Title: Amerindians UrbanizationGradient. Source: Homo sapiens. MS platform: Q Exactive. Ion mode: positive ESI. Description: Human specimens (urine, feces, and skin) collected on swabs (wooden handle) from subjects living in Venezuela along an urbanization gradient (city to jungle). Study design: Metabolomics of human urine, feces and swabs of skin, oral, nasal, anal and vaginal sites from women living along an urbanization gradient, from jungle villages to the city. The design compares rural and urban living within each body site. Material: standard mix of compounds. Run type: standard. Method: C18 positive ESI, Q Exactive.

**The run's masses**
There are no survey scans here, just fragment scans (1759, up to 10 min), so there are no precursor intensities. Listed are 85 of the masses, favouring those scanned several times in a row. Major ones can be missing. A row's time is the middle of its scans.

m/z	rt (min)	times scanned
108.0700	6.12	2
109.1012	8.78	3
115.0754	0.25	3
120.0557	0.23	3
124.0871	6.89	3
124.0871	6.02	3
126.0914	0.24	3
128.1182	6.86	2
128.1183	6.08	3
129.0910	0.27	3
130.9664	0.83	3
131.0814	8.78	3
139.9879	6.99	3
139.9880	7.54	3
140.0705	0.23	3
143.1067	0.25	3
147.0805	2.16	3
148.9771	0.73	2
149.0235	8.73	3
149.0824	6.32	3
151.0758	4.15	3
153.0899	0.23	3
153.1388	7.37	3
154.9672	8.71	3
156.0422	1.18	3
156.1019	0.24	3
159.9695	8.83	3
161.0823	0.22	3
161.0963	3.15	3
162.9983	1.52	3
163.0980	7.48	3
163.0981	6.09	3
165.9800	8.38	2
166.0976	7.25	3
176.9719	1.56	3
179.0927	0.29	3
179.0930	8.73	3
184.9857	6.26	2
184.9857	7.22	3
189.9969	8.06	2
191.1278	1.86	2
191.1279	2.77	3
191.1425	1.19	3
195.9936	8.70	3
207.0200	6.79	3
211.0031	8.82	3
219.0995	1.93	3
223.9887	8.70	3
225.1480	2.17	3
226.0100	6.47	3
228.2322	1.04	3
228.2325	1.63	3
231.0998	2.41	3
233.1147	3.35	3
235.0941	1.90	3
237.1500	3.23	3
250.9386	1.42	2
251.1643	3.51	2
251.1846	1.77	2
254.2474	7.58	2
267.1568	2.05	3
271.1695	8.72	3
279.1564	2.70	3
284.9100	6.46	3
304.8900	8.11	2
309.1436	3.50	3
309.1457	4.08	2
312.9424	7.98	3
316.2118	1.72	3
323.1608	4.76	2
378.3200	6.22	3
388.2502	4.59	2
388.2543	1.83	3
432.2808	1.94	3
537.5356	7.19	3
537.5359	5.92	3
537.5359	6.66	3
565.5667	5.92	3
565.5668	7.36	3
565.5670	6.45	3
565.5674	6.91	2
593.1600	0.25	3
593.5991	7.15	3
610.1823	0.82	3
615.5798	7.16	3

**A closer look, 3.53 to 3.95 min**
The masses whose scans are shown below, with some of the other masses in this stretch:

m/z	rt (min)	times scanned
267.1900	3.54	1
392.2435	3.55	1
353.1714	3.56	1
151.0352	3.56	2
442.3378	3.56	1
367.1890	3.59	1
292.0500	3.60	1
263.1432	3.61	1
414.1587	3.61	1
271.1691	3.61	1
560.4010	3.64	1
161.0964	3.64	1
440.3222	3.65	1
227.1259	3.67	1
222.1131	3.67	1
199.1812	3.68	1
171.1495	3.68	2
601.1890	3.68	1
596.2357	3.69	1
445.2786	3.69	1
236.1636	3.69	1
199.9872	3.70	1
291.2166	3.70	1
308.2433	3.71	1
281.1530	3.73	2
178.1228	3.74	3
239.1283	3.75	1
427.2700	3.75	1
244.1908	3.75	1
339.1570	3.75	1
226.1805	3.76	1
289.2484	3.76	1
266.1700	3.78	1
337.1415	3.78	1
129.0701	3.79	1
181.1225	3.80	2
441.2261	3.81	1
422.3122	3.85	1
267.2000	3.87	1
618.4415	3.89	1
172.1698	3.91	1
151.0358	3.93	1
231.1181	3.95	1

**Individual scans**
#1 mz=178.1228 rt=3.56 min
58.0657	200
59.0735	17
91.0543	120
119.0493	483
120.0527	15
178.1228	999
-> The ion is C11H16NO+. Estimated probability 1.00.
Chance of each structure for C11H16NO [M]+:
  (3-formylphenyl)methyl-trimethylazanium, C[N+](C)(C)Cc1cccc(C=O)c1: 0.31
  (2-formylphenyl)methyl-trimethylazanium, C[N+](C)(C)Cc1ccccc1C=O: 0.27
  trimethyl(phenacyl)azanium, C[N+](C)(C)CC(=O)c1ccccc1: 0.16
  (4-formylphenyl)methyl-trimethylazanium, C[N+](C)(C)Cc1ccc(C=O)cc1: 0.04
  something else: 0.22
Annotated peaks:
  58.0657 C3H8N+ (loss of C8H8O)
  91.0543 C7H7+ (loss of C4H9NO)
  119.0493 C8H7O+ (loss of C3H9N)
  178.1228 C11H16NO+ (precursor)

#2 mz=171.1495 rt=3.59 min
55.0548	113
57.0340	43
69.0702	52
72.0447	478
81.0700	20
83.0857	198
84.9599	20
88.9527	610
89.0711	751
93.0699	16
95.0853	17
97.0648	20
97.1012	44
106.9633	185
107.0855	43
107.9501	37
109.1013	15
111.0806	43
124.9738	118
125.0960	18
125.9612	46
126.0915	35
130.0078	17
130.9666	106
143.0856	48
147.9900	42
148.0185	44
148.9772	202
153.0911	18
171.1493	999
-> The ion is C9H19N2O+. Estimated probability 0.96.
Chance of each structure for C9H18N2O [M+H]+:
  3-Cyclohexyl-1,1-dimethylurea, CN(C)C(=O)NC1CCCCC1: 0.37
  something else: 0.63
Annotated peaks:
  55.0548 C4H7+ (loss of C5H12N2O)
  57.0340 C3H5O+ (loss of C6H14N2)
  69.0702 C5H9+ (loss of C4H10N2O)
  72.0447 C3H6NO+ (loss of C6H13N)
  83.0857 C6H11+ (loss of C3H8N2O)
  89.0711 C3H9N2O+ (loss of C6H10)
  97.1012 C7H13+ (loss of C2H6N2O)
  107.0855 C8H11+
  111.0806 C7H11O+ (loss of C2H8N2)
  126.0915 C7H12NO+ (loss of C2H7N)
  171.1493 C9H19N2O+ (precursor)

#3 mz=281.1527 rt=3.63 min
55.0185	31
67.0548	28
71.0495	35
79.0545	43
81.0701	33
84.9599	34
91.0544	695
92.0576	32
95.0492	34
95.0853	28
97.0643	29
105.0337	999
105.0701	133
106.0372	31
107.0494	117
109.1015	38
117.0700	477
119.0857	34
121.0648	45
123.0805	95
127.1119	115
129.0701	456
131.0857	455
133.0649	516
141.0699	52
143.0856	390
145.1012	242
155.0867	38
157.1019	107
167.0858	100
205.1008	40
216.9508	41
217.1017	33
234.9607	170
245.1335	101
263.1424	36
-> Likely formula C19H20O2 ([M+H]+, ion C19H21O2+). Estimated probability 0.79.
Annotated peaks:
  79.0545 C6H7+
  91.0544 C7H7+ (loss of C12H14O2)
  105.0337 C7H5O+ (loss of C12H16O)
  105.0701 C8H9+ (loss of C11H12O2)
  107.0494 C7H7O+ (loss of C12H14O)
  117.0700 C9H9+ (loss of C10H12O2)
  121.0648 C8H9O+ (loss of C11H12O)
  123.0805 C8H11O+ (loss of C11H10O)
  127.1119 C8H15O+ (loss of C11H6O)
  129.0701 C10H9+ (loss of C9H12O2)
  131.0857 C10H11+ (loss of C9H10O2)
  133.0649 C9H9O+ (loss of C10H12O)
  141.0699 C11H9+ (loss of C8H12O2)
  143.0856 C11H11+ (loss of C8H10O2)
  145.1012 C11H13+ (loss of C8H8O2)
  157.1019 C12H13+ (loss of C7H8O2)
  167.0858 C13H11+ (loss of C6H10O2)
  245.1335 C19H17+ (loss of 2 H2O)

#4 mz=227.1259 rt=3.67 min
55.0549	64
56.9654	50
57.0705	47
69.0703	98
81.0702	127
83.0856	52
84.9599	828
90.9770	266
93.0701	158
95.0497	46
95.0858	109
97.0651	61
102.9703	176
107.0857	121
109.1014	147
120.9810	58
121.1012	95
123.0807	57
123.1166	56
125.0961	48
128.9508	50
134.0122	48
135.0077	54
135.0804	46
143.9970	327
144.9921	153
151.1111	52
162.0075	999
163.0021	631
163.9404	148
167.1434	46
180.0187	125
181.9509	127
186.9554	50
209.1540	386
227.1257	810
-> Tentative composition C10H20NaO4+. This spectrum alone may not be enough to confirm it. Some main peaks are unassigned, so the spectrum may be mixed.

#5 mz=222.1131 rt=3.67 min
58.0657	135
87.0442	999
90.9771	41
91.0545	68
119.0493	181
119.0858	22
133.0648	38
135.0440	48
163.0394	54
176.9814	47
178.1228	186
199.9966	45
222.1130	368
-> The ion is C12H16NO3+. Estimated probability 1.00.
Annotated peaks:
  58.0657 C3H8N+ (loss of C9H8O3)
  87.0442 C4H7O2+ (loss of C8H9NO)
  91.0545 C7H7+ (loss of C5H9NO3)
  119.0493 C8H7O+ (loss of C4H9NO2)
  135.0440 C8H7O2+ (loss of C4H9NO)
  163.0394 C9H7O3+ (loss of C3H9N)
  178.1228 C11H16NO+ (loss of CO2)
  222.1130 C12H16NO3+ (precursor)

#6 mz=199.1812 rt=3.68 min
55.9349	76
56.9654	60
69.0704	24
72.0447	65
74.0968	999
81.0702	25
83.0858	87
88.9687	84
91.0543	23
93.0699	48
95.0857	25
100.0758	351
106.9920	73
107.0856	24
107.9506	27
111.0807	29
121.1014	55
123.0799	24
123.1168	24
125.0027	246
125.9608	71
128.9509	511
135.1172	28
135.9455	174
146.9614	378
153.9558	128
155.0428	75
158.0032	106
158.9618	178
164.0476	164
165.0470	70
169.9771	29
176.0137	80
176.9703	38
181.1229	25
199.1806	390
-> Tentative composition C11H23N2O+. This scan alone may not settle the call. Some main peaks are unassigned, so the spectrum may be mixed.

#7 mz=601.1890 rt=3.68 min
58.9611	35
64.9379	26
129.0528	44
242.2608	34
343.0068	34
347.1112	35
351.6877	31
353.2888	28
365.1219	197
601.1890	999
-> Tentative composition C28H34NaO13+. Estimated probability 0.88.
Annotated peaks:
  129.0528 C4H10NaO3+
  343.0068 C14H8NaO9+
  347.1112 C16H20NaO7+
  601.1890 C28H34NaO13+ (precursor)

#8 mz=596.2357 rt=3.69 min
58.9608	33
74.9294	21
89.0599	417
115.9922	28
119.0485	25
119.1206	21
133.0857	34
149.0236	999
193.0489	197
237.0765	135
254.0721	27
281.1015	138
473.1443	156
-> Likely formula C28H34O13 ([M+NH4]+, ion C28H38NO13+). Estimated probability 0.99.
Chance of each structure for C28H34O13 [M+NH4]+:
  O=C(OCCOCCO)c1ccccc1C(=O)OCCOCCOC(=O)c1ccccc1C(=O)OCCOCCO: 0.27
  something else: 0.73
Annotated peaks:
  89.0599 C4H9O2+
  149.0236 C8H5O3+
  193.0489 C10H9O4+
  237.0765 C12H13O5+
  281.1015 C14H17O6+

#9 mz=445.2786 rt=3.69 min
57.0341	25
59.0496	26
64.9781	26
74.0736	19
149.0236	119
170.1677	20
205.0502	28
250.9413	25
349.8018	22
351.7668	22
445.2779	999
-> Likely formula C21H42O8 ([M+Na]+, ion C21H42NaO8+). Estimated probability 0.88. Likely class: Organooxygen compounds. This ion alone may not settle the call.
Annotated peaks:
  57.0341 C3H5O+
  59.0496 C3H7O+
  149.0236 C8H5O3+
  445.2779 C21H42NaO8+ (precursor)

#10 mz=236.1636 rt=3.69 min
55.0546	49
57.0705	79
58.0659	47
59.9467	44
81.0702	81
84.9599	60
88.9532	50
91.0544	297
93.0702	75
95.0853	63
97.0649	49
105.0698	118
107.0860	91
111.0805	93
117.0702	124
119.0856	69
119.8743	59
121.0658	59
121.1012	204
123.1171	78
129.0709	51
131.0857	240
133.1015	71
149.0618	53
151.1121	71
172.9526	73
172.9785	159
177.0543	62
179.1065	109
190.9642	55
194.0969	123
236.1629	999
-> Small ions: 151.1121 C10H15O+, 133.1015 C10H13+, 131.0857 C10H11+, 123.1171 C9H15+, 121.1012 C9H13+, 119.0856 C9H11+, 117.0702 C9H9+, 111.0805 C7H11O+, 107.0860 C8H11+, 105.0698 C8H9+, 97.0649 C6H9O+, 95.0853 C7H11+, 93.0702 C7H9+, 91.0544 C7H7+, 81.0702 C6H9+, 58.0659 C3H8N+, 57.0705 C4H9+, 55.0546 C4H7+. Possible markers: 91.0544 (benzyl or tropylium). Tentative formulas, best first: C14H22NO2+ 0.23. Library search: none.

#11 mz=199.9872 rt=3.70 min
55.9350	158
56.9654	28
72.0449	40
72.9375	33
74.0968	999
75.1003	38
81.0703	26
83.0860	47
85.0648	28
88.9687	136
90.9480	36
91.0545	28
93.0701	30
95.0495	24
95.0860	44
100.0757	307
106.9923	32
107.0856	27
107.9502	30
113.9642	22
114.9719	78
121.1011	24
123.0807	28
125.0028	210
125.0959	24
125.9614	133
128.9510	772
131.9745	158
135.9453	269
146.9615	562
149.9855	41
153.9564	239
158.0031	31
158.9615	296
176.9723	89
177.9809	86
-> Likely inorganic or metal-containing ion. Estimated probability 0.80.

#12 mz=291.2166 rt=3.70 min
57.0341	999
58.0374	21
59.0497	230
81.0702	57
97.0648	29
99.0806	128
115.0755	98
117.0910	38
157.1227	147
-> The ion is C15H31O5+. Estimated probability 1.00.
Annotated peaks:
  57.0341 C3H5O+
  59.0497 C3H7O+
  81.0702 C6H9+
  99.0806 C6H11O+ (loss of C9H20O4)
  115.0755 C6H11O2+ (loss of C9H20O3)
  157.1227 C9H17O2+ (loss of C6H14O3)

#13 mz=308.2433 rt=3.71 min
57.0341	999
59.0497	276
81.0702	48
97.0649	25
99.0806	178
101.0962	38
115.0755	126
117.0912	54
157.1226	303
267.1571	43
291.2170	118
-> Likely formula C15H30O5 ([M+NH4]+, ion C15H34NO5+). Estimated probability 0.97.
Chance of each structure for C15H30O5 [M+NH4]+:
  C=CCOCC(C)OCC(C)OCC(C)OCC(C)O: 0.44
  2-[2-[2-(2-prop-2-enoxypropoxy)propoxy]propoxy]propan-1-ol, C=CCOC(C)COC(C)COC(C)COC(C)CO: 0.09
  CC1COC(C)COC(C)COC(C)COC(C)CO1 (in silico): 0.03
  something else: 0.44
Annotated peaks:
  57.0341 C3H5O+
  59.0497 C3H7O+
  81.0702 C6H9+
  99.0806 C6H11O+
  115.0755 C6H11O2+
  117.0912 C6H13O2+ (loss of C9H21NO3)
  157.1226 C9H17O2+
  291.2170 C15H31O5+ (loss of NH3)

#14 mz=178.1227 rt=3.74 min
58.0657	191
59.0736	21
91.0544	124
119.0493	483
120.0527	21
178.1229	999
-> The ion is C11H16NO+. Estimated probability 1.00. Likely class: Benzene and substituted derivatives.
Chance of each structure for C11H16NO [M]+:
  (3-formylphenyl)methyl-trimethylazanium, C[N+](C)(C)Cc1cccc(C=O)c1: 0.31
  (2-formylphenyl)methyl-trimethylazanium, C[N+](C)(C)Cc1ccccc1C=O: 0.27
  trimethyl(phenacyl)azanium, C[N+](C)(C)CC(=O)c1ccccc1: 0.16
  (4-formylphenyl)methyl-trimethylazanium, C[N+](C)(C)Cc1ccc(C=O)cc1: 0.04
  something else: 0.22
Annotated peaks:
  58.0657 C3H8N+ (loss of C8H8O)
  91.0544 C7H7+ (loss of C4H9NO)
  119.0493 C8H7O+ (loss of C3H9N)
  178.1229 C11H16NO+ (precursor)

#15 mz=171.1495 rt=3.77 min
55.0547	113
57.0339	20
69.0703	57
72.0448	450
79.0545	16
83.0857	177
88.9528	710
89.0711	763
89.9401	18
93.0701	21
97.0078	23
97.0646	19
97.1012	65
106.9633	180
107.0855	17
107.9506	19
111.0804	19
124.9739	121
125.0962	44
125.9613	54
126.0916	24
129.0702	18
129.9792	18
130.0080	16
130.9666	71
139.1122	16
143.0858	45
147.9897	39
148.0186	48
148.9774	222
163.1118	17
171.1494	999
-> The ion is C9H19N2O+. Estimated probability 0.96.
Chance of each structure for C9H18N2O [M+H]+:
  3-Cyclohexyl-1,1-dimethylurea, CN(C)C(=O)NC1CCCCC1: 0.37
  something else: 0.63
Annotated peaks:
  55.0547 C4H7+ (loss of C5H12N2O)
  69.0703 C5H9+ (loss of C4H10N2O)
  72.0448 C3H6NO+ (loss of C6H13N)
  83.0857 C6H11+ (loss of C3H8N2O)
  89.0711 C3H9N2O+ (loss of C6H10)
  97.1012 C7H13+ (loss of C2H6N2O)
  125.0962 C8H13O+ (loss of CH6N2)
  171.1494 C9H19N2O+ (precursor)

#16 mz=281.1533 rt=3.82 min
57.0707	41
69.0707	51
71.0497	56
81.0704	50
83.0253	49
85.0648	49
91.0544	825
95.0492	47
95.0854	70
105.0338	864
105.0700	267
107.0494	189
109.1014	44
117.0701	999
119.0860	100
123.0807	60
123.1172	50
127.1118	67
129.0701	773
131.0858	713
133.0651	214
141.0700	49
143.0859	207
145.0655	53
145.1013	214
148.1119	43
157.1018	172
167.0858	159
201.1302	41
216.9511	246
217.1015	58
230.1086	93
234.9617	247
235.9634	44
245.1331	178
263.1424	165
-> Tentative composition C19H21O2+. Estimated probability 0.81.
Annotated peaks:
  57.0707 C4H9+
  69.0707 C5H9+
  71.0497 C4H7O+
  81.0704 C6H9+
  85.0648 C5H9O+ (loss of C14H12O)
  91.0544 C7H7+ (loss of C12H14O2)
  95.0492 C6H7O+ (loss of C13H14O)
  95.0854 C7H11+ (loss of C12H10O2)
  105.0338 C7H5O+ (loss of C12H16O)
  105.0700 C8H9+ (loss of C11H12O2)
  107.0494 C7H7O+ (loss of C12H14O)
  109.1014 C8H13+ (loss of C11H8O2)
  117.0701 C9H9+ (loss of C10H12O2)
  119.0860 C9H11+ (loss of C10H10O2)
  123.0807 C8H11O+ (loss of C11H10O)
  123.1172 C9H15+ (loss of C10H6O2)
  127.1118 C8H15O+ (loss of C11H6O)
  129.0701 C10H9+ (loss of C9H12O2)
  131.0858 C10H11+ (loss of C9H10O2)
  133.0651 C9H9O+ (loss of C10H12O)
  141.0700 C11H9+ (loss of C8H12O2)
  143.0859 C11H11+ (loss of C8H10O2)
  145.0655 C10H9O+ (loss of C9H12O)
  145.1013 C11H13+ (loss of C8H8O2)
  157.1018 C12H13+ (loss of C7H8O2)
  167.0858 C13H11+ (loss of C6H10O2)
  217.1015 C17H13+
  245.1331 C19H17+ (loss of 2 H2O)
  263.1424 C19H19O+ (loss of H2O)

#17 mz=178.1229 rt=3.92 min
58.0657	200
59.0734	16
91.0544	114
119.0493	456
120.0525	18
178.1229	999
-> The ion is C11H16NO+. Estimated probability 1.00.
Annotated peaks:
  58.0657 C3H8N+ (loss of C8H8O)
  91.0544 C7H7+ (loss of C4H9NO)
  119.0493 C8H7O+ (loss of C3H9N)
  178.1229 C11H16NO+ (precursor)

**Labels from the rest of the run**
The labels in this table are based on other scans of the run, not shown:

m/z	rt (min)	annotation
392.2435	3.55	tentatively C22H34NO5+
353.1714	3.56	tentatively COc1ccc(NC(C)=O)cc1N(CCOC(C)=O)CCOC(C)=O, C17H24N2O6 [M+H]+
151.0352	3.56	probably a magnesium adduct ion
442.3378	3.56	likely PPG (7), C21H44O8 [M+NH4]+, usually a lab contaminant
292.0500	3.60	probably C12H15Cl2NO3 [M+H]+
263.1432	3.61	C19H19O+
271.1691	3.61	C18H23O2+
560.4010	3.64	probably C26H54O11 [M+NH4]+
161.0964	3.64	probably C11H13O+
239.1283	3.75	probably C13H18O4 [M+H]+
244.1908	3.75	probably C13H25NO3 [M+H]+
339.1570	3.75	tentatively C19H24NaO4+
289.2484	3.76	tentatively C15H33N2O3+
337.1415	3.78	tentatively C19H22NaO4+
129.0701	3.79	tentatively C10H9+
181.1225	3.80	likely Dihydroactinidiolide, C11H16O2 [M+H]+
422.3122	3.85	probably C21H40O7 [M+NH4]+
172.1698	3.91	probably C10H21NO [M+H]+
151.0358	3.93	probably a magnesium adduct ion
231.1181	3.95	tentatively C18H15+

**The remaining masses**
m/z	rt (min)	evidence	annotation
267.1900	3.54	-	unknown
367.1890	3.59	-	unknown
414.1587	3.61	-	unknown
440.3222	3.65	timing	probably [M+NH4]+ of the molecule that gives 445.2786 (C21H42O8)
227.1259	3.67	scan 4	tentatively C10H20NaO4+ (the spectrum may be mixed)
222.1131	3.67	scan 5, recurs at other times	C12H16NO3+ (perhaps background, or a peak's tail)
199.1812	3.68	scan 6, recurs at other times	tentatively C11H23N2O+ (the spectrum may be mixed) (perhaps background, or a peak's tail)
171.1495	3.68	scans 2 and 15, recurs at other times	C9H19N2O+ (perhaps background, or a peak's tail)
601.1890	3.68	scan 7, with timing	probably [M+Na]+ of the molecule that gives 596.2357 (C28H34O13)
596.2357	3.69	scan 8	probably C28H34O13 [M+NH4]+
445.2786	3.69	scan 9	probably C21H42O8 [M+Na]+
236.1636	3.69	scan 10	unknown
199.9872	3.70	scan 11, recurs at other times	probably an inorganic or metal-containing ion (perhaps background, or a peak's tail)
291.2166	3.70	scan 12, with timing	probably [M+H]+ of the molecule that gives 308.2433 (C15H30O5)
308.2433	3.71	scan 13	probably C15H30O5 [M+NH4]+
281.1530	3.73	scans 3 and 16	probably C19H20O2 [M+H]+
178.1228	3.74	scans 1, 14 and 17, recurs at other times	C11H16NO+ (perhaps background, or a peak's tail)
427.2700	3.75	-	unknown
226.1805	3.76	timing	probably [M+H-H2O]+ of the molecule that gives 244.1908 (C13H25NO3)
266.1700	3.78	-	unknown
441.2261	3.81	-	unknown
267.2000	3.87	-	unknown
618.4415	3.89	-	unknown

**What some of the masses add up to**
- At 3.69 min, 2 masses probably come from one molecule, C28H34O13: 596.2357 [M+NH4]+ and 601.1890 [M+Na]+.
- At 3.69 min, 2 masses probably come from one molecule, C21H42O8: 445.2786 [M+Na]+ and 440.3222 [M+NH4]+.
- At 3.71 min, 2 masses probably come from one molecule, C15H30O5: 308.2433 [M+NH4]+ and 291.2166 [M+H]+.
- At 3.75 min, 2 masses probably come from one molecule, C13H25NO3: 244.1908 [M+H]+ and 226.1805 [M+H-H2O]+.